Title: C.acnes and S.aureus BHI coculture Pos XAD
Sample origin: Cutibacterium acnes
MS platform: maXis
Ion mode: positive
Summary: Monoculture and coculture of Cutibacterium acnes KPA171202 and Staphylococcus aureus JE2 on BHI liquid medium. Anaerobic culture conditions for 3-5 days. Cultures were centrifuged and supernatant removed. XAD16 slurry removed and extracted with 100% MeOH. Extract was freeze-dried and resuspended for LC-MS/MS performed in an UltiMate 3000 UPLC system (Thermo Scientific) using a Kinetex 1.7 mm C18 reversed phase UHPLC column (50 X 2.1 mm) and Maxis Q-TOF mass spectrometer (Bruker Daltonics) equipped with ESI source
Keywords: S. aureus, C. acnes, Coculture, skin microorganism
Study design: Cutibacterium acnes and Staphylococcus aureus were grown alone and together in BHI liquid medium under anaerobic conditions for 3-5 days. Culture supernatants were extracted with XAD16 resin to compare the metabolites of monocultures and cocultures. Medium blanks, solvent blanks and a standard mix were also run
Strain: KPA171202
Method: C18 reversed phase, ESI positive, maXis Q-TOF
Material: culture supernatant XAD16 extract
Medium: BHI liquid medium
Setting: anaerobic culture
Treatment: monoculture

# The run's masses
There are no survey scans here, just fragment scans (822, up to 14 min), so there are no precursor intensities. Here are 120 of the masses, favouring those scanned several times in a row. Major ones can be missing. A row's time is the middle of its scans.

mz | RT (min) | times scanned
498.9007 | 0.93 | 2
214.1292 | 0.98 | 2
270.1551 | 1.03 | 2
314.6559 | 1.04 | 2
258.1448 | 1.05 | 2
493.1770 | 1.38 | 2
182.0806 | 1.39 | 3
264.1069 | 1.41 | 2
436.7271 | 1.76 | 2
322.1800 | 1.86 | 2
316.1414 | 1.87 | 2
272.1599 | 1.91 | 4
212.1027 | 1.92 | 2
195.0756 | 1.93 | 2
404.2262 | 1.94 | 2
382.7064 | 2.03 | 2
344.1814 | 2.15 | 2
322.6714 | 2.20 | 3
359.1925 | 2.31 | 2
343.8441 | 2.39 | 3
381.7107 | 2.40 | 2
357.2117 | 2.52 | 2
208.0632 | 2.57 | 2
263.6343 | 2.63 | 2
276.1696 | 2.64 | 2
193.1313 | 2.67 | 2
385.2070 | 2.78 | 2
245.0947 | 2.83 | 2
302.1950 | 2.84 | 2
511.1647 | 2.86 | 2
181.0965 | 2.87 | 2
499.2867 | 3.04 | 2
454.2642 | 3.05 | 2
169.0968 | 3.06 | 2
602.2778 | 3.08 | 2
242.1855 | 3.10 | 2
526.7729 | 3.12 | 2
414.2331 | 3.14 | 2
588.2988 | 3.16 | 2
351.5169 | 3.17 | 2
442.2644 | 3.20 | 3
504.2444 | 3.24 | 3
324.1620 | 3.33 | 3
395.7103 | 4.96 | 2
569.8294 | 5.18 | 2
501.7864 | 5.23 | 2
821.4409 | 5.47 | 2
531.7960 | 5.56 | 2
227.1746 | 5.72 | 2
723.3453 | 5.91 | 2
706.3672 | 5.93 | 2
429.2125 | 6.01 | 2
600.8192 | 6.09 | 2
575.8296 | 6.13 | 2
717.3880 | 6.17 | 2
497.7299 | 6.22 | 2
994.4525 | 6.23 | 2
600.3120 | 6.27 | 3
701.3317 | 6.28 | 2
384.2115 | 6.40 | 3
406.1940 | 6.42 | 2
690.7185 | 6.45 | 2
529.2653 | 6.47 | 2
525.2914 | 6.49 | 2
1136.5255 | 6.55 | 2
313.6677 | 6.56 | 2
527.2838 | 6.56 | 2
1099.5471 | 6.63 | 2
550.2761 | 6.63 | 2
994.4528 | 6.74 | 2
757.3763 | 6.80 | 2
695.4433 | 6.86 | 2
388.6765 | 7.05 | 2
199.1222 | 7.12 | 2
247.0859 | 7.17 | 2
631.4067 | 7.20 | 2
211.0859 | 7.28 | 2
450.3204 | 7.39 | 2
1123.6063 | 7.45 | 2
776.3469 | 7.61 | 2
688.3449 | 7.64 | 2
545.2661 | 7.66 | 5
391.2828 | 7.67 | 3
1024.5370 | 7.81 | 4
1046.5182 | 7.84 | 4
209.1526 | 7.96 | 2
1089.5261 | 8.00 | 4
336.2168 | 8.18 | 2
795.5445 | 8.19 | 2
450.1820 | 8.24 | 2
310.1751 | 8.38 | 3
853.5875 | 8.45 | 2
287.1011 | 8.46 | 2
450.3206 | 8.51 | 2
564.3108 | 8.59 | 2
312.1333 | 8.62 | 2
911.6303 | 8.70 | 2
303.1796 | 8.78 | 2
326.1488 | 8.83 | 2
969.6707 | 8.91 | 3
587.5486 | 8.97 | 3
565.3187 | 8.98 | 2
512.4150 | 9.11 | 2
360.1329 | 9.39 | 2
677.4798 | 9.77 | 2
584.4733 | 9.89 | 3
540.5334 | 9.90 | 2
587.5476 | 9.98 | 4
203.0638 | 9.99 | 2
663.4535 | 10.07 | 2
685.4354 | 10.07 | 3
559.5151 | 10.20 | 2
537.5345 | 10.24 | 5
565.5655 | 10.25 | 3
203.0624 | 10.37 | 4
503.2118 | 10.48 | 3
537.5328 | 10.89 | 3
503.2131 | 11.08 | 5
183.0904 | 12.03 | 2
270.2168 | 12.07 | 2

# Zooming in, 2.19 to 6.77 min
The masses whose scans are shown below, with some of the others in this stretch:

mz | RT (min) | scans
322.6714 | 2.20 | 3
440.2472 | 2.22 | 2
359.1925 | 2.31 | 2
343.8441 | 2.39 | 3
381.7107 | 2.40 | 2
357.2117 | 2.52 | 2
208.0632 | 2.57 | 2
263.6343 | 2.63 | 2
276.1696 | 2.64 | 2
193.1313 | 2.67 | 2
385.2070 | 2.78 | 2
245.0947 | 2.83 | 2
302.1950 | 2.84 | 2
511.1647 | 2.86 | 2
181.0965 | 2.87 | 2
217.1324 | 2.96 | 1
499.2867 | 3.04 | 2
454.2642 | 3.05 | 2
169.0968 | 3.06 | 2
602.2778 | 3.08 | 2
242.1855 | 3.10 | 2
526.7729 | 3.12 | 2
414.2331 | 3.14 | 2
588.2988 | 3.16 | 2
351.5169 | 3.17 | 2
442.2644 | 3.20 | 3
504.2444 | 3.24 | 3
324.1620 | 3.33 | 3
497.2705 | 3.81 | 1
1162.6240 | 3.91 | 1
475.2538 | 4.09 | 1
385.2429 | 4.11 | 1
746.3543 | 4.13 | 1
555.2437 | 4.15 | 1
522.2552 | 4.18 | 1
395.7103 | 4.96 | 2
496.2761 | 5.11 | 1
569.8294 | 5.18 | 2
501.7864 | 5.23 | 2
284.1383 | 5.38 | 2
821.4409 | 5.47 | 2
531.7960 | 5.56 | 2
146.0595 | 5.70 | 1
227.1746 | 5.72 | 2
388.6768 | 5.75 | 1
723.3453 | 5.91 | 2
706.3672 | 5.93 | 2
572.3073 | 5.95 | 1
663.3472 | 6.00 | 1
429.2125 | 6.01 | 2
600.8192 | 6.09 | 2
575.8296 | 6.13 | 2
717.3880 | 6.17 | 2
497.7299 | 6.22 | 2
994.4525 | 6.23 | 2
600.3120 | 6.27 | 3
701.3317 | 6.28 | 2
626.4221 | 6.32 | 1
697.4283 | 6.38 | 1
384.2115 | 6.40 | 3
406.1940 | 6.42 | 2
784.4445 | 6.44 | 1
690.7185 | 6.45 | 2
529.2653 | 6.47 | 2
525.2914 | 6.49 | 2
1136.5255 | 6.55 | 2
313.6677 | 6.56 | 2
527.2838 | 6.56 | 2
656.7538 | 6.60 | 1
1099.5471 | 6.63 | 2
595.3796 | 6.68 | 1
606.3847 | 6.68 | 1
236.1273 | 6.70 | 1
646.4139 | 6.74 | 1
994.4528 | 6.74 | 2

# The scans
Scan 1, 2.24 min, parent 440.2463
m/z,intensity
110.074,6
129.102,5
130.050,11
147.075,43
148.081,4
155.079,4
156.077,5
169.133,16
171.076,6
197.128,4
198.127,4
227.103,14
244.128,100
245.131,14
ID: Fragments with one fitting formula: 171.076 C7H11N2O3+, 169.133 C9H17N2O+. Formula: undetermined. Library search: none.

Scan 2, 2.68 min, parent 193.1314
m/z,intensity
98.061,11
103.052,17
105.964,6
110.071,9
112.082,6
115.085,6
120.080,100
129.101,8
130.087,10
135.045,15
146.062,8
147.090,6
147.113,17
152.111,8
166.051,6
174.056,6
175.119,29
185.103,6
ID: Fragments with one fitting formula: 120.080 C8H10N+. Commonly read as 120.080 (phenylalanine immonium), though other structures fit. Formula: undetermined. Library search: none.

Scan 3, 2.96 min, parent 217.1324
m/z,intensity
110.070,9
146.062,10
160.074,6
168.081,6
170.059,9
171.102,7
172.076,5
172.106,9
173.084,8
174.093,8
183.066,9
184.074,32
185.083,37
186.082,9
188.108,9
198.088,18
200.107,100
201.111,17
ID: Neutral losses: NH3 to 200.107. Formula: undetermined. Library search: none.

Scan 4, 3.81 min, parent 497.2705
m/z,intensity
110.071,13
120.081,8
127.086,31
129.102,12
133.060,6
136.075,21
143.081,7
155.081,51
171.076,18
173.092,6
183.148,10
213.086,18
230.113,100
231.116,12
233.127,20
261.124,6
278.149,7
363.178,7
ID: Assigned ions: 230.113 C9H16N3O4+, 155.081 C7H11N2O2+, 136.075 C8H10NO+, 127.086 C6H11N2O+. [M+H]+ of C22H36N6O7; a weak lead is CCC(C)C(NC(=O)C1CCCN1C(=O)CN)C(=O)N1CCCC1C(=O)NC(CC(N)=O)C(=O)O or something close to it.
Ranked candidates for C22H36N6O7 [M+H]+:
  CCC(C)C(NC(=O)C1CCCN1C(=O)CN)C(=O)N1CCCC1C(=O)NC(CC(N)=O)C(=O)O: 0.22
  CC(C)CC(NC(=O)C1CCCN1C(=O)CN)C(=O)N1CCCC1C(=O)NC(CC(N)=O)C(=O)O (in silico): 0.06
  other: 0.72

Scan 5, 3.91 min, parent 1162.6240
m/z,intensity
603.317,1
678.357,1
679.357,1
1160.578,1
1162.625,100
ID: Assigned product ions: 679.357 C38H51N2O9+, 678.357 C34H52N3O11+. [M+NH4]+ of C59H88N2O20; a weak lead is efrotomycin, CC=CC=CC1OC(O)(C(CC)C(=O)NCC=CC=C(C)C(OC)C(C)C2OC(C=CC=CC=C(C)C(=O)c3c(O)ccn(C)c3=O)C(O)C2O)C(O)C(OC2OC(C)C(OC3OC(C)C(OC)C(O)C3OC)C(OC)C2O)C1(C)C or something close to it.

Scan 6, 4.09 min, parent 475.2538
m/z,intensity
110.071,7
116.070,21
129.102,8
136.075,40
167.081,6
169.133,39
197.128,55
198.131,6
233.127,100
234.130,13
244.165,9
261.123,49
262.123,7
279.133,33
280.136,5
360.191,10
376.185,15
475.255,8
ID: Fragments: 279.133 C14H19N2O4+, 261.123 C14H17N2O3+, 233.127 C13H17N2O2+, 197.128 C10H17N2O2+, 169.133 C9H17N2O+, 136.075 C8H10NO+. C24H35N4O6+; most likely C24H34N4O6 as [M+H]+. No structure assigned.
Ranked candidates for C24H34N4O6 [M+H]+:
  CC(C)C(N)C(=O)N1CCCC1C(=O)NC(Cc1ccc(O)cc1)C(=O)N1CCCC1C(=O)O (in silico): 0.19
  other: 0.81

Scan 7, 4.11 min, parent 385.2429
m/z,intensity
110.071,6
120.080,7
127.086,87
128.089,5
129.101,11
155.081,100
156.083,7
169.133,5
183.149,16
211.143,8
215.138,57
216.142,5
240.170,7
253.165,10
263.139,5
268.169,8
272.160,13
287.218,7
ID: Assigned ions: 215.138 C10H19N2O3+, 155.081 C7H11N2O2+, 127.086 C6H11N2O+. C18H33N4O5+; most likely C18H32N4O5 as [M+H]+. No structure assigned.

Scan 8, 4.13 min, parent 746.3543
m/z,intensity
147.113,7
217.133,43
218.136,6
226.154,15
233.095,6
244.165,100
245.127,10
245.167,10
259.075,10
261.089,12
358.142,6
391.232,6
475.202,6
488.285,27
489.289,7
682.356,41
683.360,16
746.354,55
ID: Fragment formulas: 244.165 C11H22N3O3+, 226.154 C11H20N3O2+, 217.133 C13H17N2O+, 147.113 C6H15N2O2+. C35H52N7O9S+; most likely C35H51N7O9S as [M+H]+. No structure assigned.
Ranked candidates for C35H51N7O9S [M+H]+:
  CS(=O)CCC(NC(=O)C1CCC(=O)N1)C(=O)N1CCCC1C(=O)NC(Cc1ccccc1)C(=O)N1CCCC1C(=O)NC(CCCCN)C(=O)O (in silico): 0.20
  other: 0.80

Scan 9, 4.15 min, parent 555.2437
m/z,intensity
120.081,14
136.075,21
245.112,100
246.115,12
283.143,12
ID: Peaks explained: 245.112 C10H17N2O5+, 136.075 C8H10NO+, 120.081 C8H10N+. Composition C28H35N4O8+; not identified further.

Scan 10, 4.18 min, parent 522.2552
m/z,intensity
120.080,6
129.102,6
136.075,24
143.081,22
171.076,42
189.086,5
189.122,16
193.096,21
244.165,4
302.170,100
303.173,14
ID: Assigned product ions: 302.170 C13H24N3O5+, 193.096 C10H13N2O2+, 189.122 C8H17N2O3+, 171.076 C7H11N2O3+, 143.081 C6H11N2O2+, 136.075 C8H10NO+. C24H36N5O8+; most likely C24H35N5O8 as [M+H]+. No structure assigned.

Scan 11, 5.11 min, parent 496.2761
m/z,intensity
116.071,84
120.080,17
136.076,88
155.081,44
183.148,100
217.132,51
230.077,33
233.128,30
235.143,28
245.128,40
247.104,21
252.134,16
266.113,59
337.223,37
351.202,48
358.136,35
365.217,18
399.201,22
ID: C23H38N5O7+; most likely C23H37N5O7 as [M+H]+. No structure assigned.
Ranked candidates for C23H37N5O7 [M+H]+:
  CCC(C)C(NC(=O)C1CCCN1C(=O)CNC(=O)C1CCC(=O)N1)C(=O)NC(C(=O)O)C(C)C (in silico): 0.08
  CC(C)CC(NC(=O)C1CCCN1C(=O)CNC(=O)C1CCC(=O)N1)C(=O)NC(C(=O)O)C(C)C (in silico): 0.05
  other: 0.87

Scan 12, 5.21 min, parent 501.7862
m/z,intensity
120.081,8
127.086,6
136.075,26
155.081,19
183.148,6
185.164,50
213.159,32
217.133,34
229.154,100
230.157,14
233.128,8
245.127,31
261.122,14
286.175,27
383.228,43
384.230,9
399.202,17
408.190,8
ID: Fragments with one fitting formula: 155.081 C7H11N2O2+, 136.075 C8H10NO+, 127.086 C6H11N2O+, 120.081 C8H10N+. Commonly read as 136.075 (tyrosine immonium), though other structures fit. Formula: undetermined. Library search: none.

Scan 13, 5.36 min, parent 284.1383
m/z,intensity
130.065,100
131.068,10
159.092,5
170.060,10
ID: Assigned ions: 170.060 C11H8NO+, 159.092 C10H11N2+, 130.065 C9H8N+. [M+H]+, C16H17N3O2, c12ccccc1c(CC1NC(=O)C3CCCN3C1=O)c[nH]2, cyclo(L-Trp-L-Pro) [level 2] Stereochemistry is not determined.

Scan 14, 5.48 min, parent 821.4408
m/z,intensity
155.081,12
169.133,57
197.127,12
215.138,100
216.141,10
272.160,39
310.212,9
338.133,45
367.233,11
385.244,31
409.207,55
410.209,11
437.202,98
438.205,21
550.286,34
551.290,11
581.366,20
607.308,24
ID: Fragment formulas: 215.138 C10H19N2O3+, 169.133 C9H17N2O+. C38H61N8O12+; most likely C38H60N8O12 as [M+H]+. No structure assigned.
Ranked candidates for C38H60N8O12 [M+H]+:
  CC(C)CC(NC(=O)C(NC(=O)C1CCCN1C(=O)C(CCC(=O)O)NC(=O)C1CCC(=O)N1)C(C)C)C(=O)NCC(=O)N1CCCC1C(=O)NC(C(=O)O)C(C)C (in silico): 0.20
  other: 0.80

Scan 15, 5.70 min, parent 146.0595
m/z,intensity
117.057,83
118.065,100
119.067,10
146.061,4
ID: Composition C9H8NO+; not identified further.

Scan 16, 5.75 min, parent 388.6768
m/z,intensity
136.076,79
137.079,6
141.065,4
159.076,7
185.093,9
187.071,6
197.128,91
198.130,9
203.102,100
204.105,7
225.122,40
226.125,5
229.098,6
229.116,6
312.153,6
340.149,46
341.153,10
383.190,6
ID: Fragments with one fitting formula: 159.076 C6H11N2O3+, 136.076 C8H10NO+. Commonly read as 136.076 (tyrosine immonium), though other structures fit. Formula: undetermined. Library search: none.

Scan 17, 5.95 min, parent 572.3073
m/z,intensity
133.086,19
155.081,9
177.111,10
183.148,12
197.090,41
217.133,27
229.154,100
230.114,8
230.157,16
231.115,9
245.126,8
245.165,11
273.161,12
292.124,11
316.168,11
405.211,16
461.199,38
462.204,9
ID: C29H42N5O7+; most likely C29H41N5O7 as [M+H]+. No structure assigned. A better scan would help confirm this.

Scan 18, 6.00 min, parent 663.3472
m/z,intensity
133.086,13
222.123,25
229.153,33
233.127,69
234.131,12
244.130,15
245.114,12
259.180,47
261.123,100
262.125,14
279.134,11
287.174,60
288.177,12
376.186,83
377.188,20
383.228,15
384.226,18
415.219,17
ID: Fragments with one fitting formula: 133.086 C6H13O3+. Formula: undetermined. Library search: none.

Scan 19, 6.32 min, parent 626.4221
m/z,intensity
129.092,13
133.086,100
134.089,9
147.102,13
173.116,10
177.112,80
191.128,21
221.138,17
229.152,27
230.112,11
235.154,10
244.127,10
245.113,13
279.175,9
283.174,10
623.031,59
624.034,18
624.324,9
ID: Fragments with one fitting formula: 133.086 C6H13O3+. Commonly read as 133.086 (polyethylene glycol unit), though other structures fit. Formula: undetermined. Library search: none.

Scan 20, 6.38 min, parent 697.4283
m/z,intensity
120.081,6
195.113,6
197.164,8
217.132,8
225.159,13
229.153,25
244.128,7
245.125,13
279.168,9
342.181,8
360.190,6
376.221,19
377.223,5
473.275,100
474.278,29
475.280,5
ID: Peaks explained: 473.275 C25H37N4O5+, 376.221 C20H30N3O4+, 342.181 C19H24N3O3+, 229.153 C11H21N2O3+, 225.159 C12H21N2O2+, 197.164 C11H21N2O+. C37H57N6O7+; most likely C37H56N6O7 as [M+H]+. No structure assigned.

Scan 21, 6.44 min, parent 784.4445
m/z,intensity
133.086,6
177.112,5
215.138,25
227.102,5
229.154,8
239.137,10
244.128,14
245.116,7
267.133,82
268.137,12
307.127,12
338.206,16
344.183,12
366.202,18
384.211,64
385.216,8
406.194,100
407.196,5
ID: C36H62N7O12+; most likely C18H29N3O6 as [2M+NH4]+. No structure assigned. This ion alone may not settle the call.

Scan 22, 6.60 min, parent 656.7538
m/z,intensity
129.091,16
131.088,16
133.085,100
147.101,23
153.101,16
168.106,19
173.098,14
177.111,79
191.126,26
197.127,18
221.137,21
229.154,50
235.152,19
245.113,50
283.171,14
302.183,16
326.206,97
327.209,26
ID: Fragments with one fitting formula: 153.101 C8H13N2O+, 147.101 C7H15O3+, 133.085 C6H13O3+, 129.091 C7H13O2+. Commonly read as 133.085 (polyethylene glycol unit), though other structures fit. Formula: undetermined. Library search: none.

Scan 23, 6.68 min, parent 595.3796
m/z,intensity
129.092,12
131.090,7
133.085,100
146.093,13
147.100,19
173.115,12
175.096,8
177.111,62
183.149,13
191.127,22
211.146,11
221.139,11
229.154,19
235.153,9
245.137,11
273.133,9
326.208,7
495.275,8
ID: Formula: undetermined. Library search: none.

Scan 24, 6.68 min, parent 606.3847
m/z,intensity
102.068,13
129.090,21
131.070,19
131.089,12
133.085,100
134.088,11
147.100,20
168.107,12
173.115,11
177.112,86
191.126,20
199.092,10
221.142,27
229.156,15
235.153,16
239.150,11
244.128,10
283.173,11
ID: Fragments with one fitting formula: 133.085 C6H13O3+. Commonly read as 133.085 (polyethylene glycol unit), though other structures fit. Formula: undetermined. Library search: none.

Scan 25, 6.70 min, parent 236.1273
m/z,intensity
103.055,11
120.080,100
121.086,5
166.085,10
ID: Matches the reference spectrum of Phe-C4:0. Formula C13H17NO3, ion [M+H]+, structure CCCC(=O)NC(Cc1ccccc1)C(=O)O.

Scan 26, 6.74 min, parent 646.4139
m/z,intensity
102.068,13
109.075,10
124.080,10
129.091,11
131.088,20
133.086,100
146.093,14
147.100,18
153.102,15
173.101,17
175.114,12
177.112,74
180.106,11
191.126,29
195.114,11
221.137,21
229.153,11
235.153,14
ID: Fragments with one fitting formula: 153.102 C8H13N2O+, 133.086 C6H13O3+, 129.091 C7H13O2+, 109.075 C6H9N2+. Commonly read as 133.086 (polyethylene glycol unit), though other structures fit. Formula: undetermined. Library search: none.

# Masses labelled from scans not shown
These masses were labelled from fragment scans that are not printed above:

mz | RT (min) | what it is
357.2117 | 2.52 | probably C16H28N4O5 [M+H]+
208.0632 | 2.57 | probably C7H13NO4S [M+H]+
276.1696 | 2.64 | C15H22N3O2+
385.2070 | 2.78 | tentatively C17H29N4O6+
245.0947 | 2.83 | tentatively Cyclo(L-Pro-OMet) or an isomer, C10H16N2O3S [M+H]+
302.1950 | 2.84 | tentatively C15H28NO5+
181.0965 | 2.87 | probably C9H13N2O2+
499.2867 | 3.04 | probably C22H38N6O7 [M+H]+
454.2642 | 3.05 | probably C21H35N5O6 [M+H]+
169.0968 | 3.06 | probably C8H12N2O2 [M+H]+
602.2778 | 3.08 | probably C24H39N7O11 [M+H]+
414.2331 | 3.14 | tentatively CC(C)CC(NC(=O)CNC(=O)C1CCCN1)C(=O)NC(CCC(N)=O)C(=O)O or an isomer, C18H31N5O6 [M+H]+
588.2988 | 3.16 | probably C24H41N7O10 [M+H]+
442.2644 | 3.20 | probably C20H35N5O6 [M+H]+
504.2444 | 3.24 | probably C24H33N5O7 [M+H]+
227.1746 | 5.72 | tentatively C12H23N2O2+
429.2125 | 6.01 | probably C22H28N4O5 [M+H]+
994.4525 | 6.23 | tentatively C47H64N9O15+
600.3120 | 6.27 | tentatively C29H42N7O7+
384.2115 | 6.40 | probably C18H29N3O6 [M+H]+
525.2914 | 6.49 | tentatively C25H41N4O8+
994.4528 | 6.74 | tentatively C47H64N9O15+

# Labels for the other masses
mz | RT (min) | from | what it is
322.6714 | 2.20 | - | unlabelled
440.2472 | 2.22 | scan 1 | unlabelled
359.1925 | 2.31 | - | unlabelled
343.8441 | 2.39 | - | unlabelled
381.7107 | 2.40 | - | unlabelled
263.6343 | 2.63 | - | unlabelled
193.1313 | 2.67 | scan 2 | unlabelled
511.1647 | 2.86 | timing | probably [2M+Na]+ of the molecule that gives 245.0947 (tentatively Cyclo(L-Pro-OMet) or an isomer)
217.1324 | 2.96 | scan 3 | unlabelled
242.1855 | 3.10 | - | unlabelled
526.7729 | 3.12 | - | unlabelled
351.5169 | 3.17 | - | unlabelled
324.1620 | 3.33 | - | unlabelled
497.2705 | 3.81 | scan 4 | tentatively CCC(C)C(NC(=O)C1CCCN1C(=O)CN)C(=O)N1CCCC1C(=O)NC(CC(N)=O)C(=O)O or an isomer, C22H36N6O7 [M+H]+
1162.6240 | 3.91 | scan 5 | tentatively efrotomycin or an isomer, C59H88N2O20 [M+NH4]+
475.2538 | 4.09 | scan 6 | probably C24H34N4O6 [M+H]+
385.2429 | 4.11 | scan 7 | probably C18H32N4O5 [M+H]+
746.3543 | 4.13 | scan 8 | probably C35H51N7O9S [M+H]+
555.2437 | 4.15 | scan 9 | C28H35N4O8+
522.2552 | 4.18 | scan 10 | probably C24H35N5O8 [M+H]+
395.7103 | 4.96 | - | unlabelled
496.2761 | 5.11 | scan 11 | probably C23H37N5O7 [M+H]+
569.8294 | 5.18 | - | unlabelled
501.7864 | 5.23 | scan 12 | unlabelled
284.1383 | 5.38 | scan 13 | putatively cyclo(L-Trp-L-Pro), C16H17N3O2 [M+H]+
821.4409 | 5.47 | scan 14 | probably C38H60N8O12 [M+H]+
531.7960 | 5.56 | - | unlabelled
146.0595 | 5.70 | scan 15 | C9H8NO+
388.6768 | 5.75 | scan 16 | unlabelled
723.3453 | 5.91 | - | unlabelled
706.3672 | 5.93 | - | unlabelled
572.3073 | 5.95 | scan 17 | probably C29H41N5O7 [M+H]+
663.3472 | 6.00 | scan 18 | unlabelled
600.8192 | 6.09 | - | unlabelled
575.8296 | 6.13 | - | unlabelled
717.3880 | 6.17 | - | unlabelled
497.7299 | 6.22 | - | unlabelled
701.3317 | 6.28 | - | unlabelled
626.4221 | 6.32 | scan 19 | unlabelled
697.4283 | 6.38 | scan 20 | probably C37H56N6O7 [M+H]+
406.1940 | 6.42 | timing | probably [M+Na]+ of the molecule that gives 384.2115 (C18H29N3O6)
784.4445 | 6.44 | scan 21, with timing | probably [2M+NH4]+ of the molecule that gives 384.2115 (C18H29N3O6)
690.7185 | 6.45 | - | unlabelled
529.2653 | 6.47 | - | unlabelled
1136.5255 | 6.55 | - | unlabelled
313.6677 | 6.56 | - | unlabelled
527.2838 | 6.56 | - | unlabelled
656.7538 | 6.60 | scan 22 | unlabelled
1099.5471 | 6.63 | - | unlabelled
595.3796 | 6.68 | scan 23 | unlabelled
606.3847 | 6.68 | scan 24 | unlabelled
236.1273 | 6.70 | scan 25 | putatively Phe-C4:0, C13H17NO3 [M+H]+
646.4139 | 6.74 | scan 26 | unlabelled

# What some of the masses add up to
- At 2.83 min, 2 masses probably come from one molecule, tentatively Cyclo(L-Pro-OMet) or an isomer (C10H16N2O3S): 245.0947 [M+H]+ and 511.1647 [2M+Na]+.
- At 6.40 min, 3 masses probably come from one molecule, C18H29N3O6: 384.2115 [M+H]+, 406.1940 [M+Na]+ and 784.4445 [2M+NH4]+.